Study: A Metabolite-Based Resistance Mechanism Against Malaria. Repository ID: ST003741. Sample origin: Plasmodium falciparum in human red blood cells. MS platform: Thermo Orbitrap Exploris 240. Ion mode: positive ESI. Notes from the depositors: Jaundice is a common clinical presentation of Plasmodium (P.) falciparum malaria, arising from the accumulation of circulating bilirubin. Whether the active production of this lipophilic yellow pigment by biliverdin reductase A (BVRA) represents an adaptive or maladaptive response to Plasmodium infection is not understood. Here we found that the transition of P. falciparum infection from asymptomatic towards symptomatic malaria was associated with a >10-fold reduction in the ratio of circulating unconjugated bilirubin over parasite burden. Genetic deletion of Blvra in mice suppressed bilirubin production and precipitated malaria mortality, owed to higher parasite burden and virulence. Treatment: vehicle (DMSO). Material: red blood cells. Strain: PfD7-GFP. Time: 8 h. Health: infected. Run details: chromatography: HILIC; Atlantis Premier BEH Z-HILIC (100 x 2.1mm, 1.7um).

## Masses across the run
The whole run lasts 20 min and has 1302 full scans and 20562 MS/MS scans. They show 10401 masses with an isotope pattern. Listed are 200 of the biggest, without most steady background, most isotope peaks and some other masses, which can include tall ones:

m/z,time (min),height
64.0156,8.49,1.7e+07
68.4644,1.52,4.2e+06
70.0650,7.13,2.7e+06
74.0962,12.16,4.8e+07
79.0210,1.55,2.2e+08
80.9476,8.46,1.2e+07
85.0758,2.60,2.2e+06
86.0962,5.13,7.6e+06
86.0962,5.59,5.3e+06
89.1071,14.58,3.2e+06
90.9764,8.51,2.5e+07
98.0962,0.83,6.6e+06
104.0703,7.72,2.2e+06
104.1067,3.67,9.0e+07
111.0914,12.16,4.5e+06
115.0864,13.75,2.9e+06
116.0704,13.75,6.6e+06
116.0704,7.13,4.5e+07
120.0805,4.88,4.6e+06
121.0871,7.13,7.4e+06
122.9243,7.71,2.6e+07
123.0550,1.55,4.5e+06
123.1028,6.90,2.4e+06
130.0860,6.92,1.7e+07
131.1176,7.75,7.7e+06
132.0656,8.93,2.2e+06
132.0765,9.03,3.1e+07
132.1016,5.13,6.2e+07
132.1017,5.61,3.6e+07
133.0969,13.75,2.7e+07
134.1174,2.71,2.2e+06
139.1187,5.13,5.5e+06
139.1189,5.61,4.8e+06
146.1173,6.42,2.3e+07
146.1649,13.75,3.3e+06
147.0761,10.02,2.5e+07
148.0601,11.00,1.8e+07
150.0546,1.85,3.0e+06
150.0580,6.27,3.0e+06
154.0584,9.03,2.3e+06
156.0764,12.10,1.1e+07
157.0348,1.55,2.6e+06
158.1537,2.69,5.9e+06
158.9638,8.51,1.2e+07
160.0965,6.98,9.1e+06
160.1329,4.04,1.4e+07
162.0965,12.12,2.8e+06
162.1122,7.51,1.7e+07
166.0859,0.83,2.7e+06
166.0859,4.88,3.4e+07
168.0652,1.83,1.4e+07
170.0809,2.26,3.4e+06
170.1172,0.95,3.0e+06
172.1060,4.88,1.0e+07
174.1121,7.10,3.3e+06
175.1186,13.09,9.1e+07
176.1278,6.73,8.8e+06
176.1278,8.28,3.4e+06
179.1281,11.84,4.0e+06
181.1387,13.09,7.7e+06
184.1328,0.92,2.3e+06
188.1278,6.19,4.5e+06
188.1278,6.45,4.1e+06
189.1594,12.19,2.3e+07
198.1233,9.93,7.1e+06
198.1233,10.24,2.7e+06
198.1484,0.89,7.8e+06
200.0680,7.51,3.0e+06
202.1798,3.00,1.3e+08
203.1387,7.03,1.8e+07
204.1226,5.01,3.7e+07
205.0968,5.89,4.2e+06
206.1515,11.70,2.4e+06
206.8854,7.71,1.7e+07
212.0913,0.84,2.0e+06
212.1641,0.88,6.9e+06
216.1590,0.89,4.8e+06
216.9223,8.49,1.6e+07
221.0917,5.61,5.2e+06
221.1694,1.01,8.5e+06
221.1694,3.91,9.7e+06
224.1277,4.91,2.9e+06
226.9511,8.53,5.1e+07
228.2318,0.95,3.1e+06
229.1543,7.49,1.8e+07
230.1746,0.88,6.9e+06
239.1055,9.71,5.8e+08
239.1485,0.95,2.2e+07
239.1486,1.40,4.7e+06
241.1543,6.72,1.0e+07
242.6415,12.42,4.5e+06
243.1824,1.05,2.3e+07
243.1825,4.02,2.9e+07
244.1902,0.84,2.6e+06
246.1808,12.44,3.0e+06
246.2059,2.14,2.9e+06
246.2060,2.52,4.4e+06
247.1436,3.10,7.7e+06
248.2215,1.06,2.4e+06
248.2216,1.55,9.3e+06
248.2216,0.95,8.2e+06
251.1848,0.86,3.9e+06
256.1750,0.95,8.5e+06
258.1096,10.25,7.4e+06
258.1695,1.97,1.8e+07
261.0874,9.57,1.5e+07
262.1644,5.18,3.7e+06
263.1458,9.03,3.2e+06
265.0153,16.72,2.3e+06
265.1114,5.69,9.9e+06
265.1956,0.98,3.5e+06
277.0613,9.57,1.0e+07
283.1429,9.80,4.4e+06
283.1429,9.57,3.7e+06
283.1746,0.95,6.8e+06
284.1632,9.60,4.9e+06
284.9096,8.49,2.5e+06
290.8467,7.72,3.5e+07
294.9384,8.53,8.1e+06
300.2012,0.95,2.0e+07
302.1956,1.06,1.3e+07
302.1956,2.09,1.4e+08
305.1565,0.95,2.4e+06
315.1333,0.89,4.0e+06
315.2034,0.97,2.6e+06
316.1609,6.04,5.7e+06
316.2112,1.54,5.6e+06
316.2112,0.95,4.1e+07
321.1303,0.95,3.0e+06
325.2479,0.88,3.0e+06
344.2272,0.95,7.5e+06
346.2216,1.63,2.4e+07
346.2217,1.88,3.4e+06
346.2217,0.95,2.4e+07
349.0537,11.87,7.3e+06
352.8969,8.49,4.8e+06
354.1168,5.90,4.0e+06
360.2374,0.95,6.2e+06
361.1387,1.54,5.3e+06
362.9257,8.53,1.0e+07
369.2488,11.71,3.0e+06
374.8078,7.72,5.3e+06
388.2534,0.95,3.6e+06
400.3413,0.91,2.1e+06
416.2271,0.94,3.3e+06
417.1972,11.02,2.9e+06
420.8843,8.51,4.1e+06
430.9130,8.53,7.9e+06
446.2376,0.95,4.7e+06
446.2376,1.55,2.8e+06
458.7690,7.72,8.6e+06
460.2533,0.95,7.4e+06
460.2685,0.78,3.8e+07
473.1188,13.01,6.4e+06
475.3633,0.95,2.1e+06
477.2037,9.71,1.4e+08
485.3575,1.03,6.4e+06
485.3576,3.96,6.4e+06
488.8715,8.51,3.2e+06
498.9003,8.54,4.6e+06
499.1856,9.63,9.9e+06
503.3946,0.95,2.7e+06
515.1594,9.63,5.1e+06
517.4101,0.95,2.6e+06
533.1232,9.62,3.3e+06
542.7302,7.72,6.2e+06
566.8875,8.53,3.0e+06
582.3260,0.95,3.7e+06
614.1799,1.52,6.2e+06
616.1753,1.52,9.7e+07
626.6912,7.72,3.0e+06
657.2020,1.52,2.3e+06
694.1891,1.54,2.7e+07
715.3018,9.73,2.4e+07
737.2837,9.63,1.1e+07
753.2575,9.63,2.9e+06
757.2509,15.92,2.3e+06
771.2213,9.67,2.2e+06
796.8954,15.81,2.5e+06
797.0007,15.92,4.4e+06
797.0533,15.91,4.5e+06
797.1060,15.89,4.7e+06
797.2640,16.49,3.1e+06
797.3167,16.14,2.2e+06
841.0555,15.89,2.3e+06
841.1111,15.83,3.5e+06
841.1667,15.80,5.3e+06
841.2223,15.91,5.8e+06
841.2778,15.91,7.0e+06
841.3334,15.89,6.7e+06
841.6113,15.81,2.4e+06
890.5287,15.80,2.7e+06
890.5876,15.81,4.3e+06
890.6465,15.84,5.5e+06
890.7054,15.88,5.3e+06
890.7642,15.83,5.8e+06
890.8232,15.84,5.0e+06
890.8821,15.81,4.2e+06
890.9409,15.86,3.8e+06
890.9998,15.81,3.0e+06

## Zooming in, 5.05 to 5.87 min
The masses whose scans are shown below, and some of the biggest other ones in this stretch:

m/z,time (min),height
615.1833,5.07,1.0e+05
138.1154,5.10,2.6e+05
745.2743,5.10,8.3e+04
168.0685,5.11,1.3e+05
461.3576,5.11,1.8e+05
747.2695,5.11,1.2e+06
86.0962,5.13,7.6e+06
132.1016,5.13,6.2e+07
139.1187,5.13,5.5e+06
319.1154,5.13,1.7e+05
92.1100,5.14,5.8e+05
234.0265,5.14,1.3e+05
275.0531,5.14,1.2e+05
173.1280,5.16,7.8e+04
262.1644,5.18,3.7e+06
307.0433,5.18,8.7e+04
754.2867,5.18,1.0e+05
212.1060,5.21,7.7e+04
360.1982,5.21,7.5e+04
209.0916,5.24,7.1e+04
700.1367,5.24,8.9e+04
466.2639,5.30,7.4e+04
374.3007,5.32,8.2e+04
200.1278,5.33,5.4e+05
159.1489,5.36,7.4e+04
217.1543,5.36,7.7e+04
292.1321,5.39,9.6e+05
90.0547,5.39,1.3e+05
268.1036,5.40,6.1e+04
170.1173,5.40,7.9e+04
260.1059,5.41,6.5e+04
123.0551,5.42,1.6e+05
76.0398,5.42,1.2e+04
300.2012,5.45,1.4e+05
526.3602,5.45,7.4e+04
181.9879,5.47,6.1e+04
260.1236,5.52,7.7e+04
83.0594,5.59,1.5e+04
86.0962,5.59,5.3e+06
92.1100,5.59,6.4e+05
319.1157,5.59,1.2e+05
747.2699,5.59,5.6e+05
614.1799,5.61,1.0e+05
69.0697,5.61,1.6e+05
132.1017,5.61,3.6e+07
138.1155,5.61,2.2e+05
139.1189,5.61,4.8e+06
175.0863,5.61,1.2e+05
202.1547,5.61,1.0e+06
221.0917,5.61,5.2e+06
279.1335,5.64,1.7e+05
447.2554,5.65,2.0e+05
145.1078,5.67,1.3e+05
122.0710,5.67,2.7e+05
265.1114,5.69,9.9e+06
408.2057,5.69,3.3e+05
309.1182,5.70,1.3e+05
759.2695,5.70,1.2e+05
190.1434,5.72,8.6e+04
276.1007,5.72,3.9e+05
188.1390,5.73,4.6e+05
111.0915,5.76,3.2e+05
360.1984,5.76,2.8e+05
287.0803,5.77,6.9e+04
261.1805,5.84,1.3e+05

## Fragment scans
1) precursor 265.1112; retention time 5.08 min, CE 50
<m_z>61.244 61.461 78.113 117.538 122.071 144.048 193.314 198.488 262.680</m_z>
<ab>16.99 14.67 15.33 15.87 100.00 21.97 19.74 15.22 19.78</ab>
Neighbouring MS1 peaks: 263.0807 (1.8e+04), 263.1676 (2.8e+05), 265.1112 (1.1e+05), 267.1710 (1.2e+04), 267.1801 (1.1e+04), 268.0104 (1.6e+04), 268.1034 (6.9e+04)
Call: Peaks explained: 144.048 C6H10NOS+, 122.071 C6H8N3+. The ion is C12H17N4OS+. Class: Diazines.

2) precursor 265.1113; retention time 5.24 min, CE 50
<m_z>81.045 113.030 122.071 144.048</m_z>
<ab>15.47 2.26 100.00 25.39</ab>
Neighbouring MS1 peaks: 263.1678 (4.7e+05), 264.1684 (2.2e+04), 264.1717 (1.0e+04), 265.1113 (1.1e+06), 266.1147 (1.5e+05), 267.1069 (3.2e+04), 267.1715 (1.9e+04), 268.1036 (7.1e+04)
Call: Assigned product ions: 144.048 C6H10NOS+, 122.071 C6H8N3+, 81.045 C4H5N2+. The ion is C12H17N4OS+.

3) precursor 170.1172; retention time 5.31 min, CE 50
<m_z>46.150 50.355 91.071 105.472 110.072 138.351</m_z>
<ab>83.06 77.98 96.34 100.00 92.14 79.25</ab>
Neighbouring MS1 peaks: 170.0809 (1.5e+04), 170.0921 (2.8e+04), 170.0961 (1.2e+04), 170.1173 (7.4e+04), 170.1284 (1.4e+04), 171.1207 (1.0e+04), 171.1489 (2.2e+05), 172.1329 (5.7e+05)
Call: The ion is C9H16NO2+. A better scan would help confirm this. Much of the strong signal is not assigned to this ion. The spectrum may be mixed.

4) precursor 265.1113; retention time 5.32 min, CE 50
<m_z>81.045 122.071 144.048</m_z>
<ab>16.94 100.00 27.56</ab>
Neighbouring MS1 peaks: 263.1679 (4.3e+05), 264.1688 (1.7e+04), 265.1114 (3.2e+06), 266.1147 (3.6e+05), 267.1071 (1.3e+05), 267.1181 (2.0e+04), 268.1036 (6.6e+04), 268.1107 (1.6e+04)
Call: [M]+ of Thiamine (C12H17N4OS); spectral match. Cc1ncc(C[n+]2csc(CCO)c2C)c(=N)[nH]1

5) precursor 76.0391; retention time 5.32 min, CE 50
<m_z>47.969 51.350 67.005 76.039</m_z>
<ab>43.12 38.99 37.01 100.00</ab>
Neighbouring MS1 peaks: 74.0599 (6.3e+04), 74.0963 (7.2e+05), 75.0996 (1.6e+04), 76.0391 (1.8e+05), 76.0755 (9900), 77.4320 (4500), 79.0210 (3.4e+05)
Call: The ion is C2H6NO2+. A better scan would help confirm this. Much of the strong signal is not assigned to this ion.

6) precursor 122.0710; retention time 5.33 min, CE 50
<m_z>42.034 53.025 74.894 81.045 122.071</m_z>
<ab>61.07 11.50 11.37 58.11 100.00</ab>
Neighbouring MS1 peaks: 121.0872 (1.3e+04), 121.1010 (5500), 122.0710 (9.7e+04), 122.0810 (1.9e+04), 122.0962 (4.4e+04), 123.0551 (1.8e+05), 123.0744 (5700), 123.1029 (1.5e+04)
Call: Elutes with scan 4, which has this ion among its fragments, so it may be a piece formed before the scan. Going by this scan only: The ion is C6H8N3+.

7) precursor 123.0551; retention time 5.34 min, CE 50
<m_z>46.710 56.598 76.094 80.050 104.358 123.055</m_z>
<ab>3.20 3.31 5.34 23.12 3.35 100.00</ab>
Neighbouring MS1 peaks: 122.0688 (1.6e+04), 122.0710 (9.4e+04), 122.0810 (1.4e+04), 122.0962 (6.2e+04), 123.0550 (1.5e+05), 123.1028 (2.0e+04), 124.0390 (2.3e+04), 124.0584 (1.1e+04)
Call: Likely formula C6H6N2O ([M+H]+, ion C6H7N2O+). A better scan would help confirm this.
Possible structures for C6H6N2O [M+H]+ (probability): Nicotinamide, NC(=O)c1cccnc1, p=0.39; Isonicotinamide, NC(=O)c1ccncc1, p=0.08; 4H-pyrrolo[1,2-e][1,2,5]oxadiazine, C1=NOc2cccn2C1, p=0.04; not listed, p=0.49

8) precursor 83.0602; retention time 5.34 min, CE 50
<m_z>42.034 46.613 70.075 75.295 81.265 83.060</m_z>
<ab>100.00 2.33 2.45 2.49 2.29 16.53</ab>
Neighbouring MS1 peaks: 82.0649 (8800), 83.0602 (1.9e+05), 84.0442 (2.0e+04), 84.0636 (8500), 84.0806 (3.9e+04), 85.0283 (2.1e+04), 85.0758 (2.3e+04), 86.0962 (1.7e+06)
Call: The ion is C4H7N2+.

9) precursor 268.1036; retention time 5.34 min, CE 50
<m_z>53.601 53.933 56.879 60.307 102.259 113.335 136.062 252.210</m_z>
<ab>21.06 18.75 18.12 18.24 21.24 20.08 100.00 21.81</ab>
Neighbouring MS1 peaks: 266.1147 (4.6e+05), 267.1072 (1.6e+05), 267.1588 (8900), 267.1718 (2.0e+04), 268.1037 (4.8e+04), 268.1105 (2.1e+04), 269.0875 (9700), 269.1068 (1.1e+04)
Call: The ion is C10H14N5O4+. Much of the strong signal is not assigned to this ion.

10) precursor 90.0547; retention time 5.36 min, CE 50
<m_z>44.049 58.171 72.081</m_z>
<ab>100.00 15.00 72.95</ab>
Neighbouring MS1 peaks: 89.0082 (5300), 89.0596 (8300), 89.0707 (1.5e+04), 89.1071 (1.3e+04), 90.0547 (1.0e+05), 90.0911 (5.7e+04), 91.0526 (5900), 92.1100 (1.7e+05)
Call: Likely formula C3H7NO2 ([M+H]+, ion C3H8NO2+).
Possible structures for C3H7NO2 [M+H]+ (probability): Alanine, CC(N)C(=O)O, p=0.50; Sarcosine, CNCC(=O)O, p=0.13; not listed, p=0.37

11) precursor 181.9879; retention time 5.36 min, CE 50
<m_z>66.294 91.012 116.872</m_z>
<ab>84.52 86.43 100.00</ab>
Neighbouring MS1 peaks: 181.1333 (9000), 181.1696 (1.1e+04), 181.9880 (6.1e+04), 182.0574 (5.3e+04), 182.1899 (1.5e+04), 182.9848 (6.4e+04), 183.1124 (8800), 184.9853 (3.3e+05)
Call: Likely inorganic or metal-containing ion. A better scan would help confirm this. The spectrum may be mixed.

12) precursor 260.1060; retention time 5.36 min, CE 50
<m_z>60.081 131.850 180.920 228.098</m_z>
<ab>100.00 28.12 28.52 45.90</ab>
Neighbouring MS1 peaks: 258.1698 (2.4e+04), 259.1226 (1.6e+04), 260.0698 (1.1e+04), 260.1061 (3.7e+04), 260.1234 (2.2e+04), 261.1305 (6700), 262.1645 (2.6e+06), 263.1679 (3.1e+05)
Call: Tentative composition C10H18N3O3S+. A better scan would help confirm this. Much of the strong signal is not assigned to this ion.

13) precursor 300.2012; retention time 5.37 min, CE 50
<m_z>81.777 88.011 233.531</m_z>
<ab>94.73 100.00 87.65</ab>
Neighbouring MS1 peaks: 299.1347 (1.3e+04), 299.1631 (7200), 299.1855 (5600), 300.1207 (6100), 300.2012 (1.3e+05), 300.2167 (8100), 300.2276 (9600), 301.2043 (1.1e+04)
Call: The ion is C12H30NO7+. A better scan would help confirm this. Much of the strong signal is not assigned to this ion.

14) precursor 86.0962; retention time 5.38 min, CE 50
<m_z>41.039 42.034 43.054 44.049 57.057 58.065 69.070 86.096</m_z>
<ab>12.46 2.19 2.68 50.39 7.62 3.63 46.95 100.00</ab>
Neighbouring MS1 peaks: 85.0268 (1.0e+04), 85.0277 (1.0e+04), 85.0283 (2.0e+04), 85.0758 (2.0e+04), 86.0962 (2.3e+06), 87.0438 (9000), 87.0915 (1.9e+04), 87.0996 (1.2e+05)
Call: The ion is C5H12N+.

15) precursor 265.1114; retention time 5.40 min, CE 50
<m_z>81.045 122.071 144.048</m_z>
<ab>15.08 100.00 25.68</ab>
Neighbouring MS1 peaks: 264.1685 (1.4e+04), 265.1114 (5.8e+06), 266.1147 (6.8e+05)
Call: Fragment formulas: 144.048 C6H10NOS+, 122.071 C6H8N3+. Level 2: Thiamine | C12H17N4OS | [M]+ | Cc1ncc(C[n+]2csc(CCO)c2C)c(=N)[nH]1

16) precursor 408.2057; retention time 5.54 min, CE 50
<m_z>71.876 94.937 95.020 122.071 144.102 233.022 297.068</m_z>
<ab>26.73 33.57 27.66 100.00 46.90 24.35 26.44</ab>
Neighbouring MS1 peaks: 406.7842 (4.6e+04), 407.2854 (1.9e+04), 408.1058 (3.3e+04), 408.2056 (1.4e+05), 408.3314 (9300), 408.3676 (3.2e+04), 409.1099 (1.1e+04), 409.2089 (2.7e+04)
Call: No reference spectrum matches. Formula: undetermined. Low-mass fragments fit 144.102 C7H14NO2+, 122.071 C6H8N3+.

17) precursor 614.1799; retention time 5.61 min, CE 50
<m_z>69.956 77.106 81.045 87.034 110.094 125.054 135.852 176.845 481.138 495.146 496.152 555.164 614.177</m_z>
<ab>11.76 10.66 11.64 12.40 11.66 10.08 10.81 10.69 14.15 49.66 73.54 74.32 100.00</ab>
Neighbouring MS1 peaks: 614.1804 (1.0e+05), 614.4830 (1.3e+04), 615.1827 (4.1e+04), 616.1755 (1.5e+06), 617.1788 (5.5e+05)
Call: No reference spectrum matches. Formula: undetermined.

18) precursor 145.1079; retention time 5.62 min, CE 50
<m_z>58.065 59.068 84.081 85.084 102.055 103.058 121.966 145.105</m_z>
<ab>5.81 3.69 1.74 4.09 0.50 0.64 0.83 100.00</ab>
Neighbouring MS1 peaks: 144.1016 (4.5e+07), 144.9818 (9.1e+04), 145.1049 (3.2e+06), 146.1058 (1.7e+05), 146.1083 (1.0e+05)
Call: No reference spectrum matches. Formula: undetermined. Low-mass fragments fit 84.081 C5H10N+, 58.065 C3H8N+.

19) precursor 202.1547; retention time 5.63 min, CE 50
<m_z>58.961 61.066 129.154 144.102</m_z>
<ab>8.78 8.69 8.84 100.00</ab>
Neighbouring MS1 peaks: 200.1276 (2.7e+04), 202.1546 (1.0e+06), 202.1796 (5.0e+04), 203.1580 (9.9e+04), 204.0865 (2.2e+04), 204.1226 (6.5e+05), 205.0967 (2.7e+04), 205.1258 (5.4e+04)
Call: Fragment formulas: 144.102 C7H14NO2+, 61.066 C3H9O+. The ion is C9H20N3O2+.

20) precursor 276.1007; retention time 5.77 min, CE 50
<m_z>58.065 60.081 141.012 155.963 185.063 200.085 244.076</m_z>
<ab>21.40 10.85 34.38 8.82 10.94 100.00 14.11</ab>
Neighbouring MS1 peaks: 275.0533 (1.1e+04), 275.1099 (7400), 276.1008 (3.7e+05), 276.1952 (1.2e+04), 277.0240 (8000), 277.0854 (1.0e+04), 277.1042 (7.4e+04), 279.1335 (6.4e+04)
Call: Assigned product ions: 200.085 C8H14N3OS+, 185.063 C9H13O2S+, 141.012 C5H5N2OS+, 58.065 C3H8N+. Level 4: C10H17N3O4S | [M+H]+.

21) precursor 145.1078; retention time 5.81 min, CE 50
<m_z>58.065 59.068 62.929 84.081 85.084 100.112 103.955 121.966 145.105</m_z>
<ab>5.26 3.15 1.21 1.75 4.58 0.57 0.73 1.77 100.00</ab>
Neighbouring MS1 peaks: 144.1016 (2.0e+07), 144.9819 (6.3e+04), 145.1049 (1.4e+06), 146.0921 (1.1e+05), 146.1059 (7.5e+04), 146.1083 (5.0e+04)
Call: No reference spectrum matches. Formula: undetermined. Low-mass fragments fit 100.112 C6H14N+, 84.081 C5H10N+, 58.065 C3H8N+.

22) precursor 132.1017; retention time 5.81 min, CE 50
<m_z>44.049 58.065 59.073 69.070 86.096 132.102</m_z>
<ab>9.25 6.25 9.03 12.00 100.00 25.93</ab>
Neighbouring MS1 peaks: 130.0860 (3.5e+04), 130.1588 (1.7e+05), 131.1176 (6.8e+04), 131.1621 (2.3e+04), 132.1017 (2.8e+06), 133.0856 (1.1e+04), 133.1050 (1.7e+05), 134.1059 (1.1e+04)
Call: Likely Leucine, CC(C)CC(N)C(=O)O or a close isomer (C6H13NO2, [M+H]+).

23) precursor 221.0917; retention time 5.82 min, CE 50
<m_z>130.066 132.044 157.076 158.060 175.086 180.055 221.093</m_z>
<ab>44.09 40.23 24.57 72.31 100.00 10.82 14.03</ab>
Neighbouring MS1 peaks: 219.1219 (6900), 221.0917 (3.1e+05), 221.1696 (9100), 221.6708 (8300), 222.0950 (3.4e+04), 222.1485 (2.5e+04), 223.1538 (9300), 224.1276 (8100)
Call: [M+H]+ of C11H12N2O3; best candidate, uncertain: Oxindolylalanine, NC(CC1C(=O)Nc2ccccc21)C(=O)O. Class: Indoles and derivatives.
Possible structures for C11H12N2O3 [M+H]+ (probability): Oxindolylalanine, NC(CC1C(=O)Nc2ccccc21)C(=O)O, p=0.64; O=C(O)C1CC2c3ccccc3NOC2N1, p=0.04; 2-(3-amino-2-oxo-3,4-dihydro-1H-quinolin-4-yl)acetic acid, NC1C(=O)Nc2ccccc2C1CC(=O)O, p=0.04; O=C(O)C1CC2(O)c3ccccc3NC2N1, p=0.03; not listed, p=0.25

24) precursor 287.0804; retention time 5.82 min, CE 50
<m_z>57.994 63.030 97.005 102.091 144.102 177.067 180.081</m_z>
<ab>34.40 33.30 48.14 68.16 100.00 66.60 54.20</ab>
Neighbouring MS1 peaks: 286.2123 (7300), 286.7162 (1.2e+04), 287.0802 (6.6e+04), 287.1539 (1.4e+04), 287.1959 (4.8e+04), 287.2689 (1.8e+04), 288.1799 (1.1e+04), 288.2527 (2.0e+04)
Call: Tentative composition C9H21O6P2+. A better scan would help confirm this. Much of the strong signal is not assigned to this ion. The spectrum may be mixed.

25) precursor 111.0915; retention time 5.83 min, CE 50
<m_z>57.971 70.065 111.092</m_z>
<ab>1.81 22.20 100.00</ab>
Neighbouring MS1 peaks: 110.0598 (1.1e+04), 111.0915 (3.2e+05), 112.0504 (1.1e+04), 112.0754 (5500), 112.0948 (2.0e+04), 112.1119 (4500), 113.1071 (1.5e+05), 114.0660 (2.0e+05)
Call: The ion is C6H11N2+. A better scan would help confirm this.

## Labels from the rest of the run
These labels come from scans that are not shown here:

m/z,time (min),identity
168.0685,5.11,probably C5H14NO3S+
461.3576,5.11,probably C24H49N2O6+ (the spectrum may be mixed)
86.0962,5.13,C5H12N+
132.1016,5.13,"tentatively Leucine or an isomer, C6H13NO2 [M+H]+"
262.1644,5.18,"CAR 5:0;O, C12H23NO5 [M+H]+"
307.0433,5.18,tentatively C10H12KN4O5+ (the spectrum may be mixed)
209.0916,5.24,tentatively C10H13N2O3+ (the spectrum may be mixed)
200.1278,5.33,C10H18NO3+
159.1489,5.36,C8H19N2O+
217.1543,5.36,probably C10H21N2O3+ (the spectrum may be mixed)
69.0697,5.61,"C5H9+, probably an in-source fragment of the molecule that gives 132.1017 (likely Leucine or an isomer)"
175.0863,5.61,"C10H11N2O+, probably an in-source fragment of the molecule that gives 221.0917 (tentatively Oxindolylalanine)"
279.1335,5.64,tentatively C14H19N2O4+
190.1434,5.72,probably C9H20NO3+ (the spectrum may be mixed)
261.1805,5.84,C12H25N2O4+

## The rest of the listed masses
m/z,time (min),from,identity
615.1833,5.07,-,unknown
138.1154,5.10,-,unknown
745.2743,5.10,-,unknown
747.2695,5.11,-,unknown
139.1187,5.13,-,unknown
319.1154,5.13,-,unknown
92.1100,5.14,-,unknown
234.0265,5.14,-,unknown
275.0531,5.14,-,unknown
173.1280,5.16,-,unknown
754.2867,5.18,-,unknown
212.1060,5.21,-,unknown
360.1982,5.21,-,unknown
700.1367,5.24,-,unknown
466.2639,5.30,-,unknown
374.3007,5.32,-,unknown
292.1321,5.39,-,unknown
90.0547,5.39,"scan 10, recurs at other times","probably C3H7NO2 [M+H]+ (perhaps background, or a peak's tail)"
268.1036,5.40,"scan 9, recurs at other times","probably C10H14N5O4+ (the spectrum may be mixed) (perhaps background, or a peak's tail)"
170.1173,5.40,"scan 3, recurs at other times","probably C9H16NO2+ (the spectrum may be mixed) (perhaps background, or a peak's tail)"
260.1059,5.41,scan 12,tentatively C10H18N3O3S+ (the spectrum may be mixed)
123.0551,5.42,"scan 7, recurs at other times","probably C6H6N2O [M+H]+ (perhaps background, or a peak's tail)"
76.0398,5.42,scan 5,probably C2H6NO2+ (the spectrum may be mixed)
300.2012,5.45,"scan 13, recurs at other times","probably C12H30NO7+ (the spectrum may be mixed) (perhaps background, or a peak's tail)"
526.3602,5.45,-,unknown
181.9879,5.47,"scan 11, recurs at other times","probably an inorganic or metal-containing ion (perhaps background, or a peak's tail)"
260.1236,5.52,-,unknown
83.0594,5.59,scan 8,C4H7N2+
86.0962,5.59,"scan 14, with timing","C5H12N+, probably an in-source fragment of the molecule that gives 132.1017 (likely Leucine or an isomer)"
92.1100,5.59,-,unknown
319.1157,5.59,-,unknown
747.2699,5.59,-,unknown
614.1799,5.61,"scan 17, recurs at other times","unknown (perhaps background, or a peak's tail)"
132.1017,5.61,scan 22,"likely Leucine or an isomer, C6H13NO2 [M+H]+"
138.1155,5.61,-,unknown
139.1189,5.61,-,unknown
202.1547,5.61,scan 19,C9H20N3O2+
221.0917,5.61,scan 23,"tentatively Oxindolylalanine, C11H12N2O3 [M+H]+"
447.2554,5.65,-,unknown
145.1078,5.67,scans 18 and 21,unknown
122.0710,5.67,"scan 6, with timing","C6H8N3+, probably an in-source fragment of the molecule that gives 265.1114 (putatively Thiamine)"
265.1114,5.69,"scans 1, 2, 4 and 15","putatively Thiamine, C12H17N4OS [M]+"
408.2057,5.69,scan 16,unknown
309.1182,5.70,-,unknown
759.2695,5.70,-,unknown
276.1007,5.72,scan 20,probably C10H17N3O4S [M+H]+
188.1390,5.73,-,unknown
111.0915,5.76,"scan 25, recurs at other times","probably C6H11N2+ (perhaps background, or a peak's tail)"
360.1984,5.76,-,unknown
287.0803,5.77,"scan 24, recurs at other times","tentatively C9H21O6P2+ (the spectrum may be mixed) (perhaps background, or a peak's tail)"

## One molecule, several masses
- At 5.61 min, 3 masses probably come from one molecule, likely Leucine or an isomer (C6H13NO2): 132.1017 [M+H]+, 69.0697 fragment and 86.0962 fragment.
- At 5.61 min, 2 masses probably come from one molecule, tentatively Oxindolylalanine (C11H12N2O3): 221.0917 [M+H]+ and 175.0863 fragment.
- At 5.69 min, 2 masses probably come from one molecule, putatively Thiamine (C12H17N4OS): 265.1114 [M]+ and 122.0710 fragment.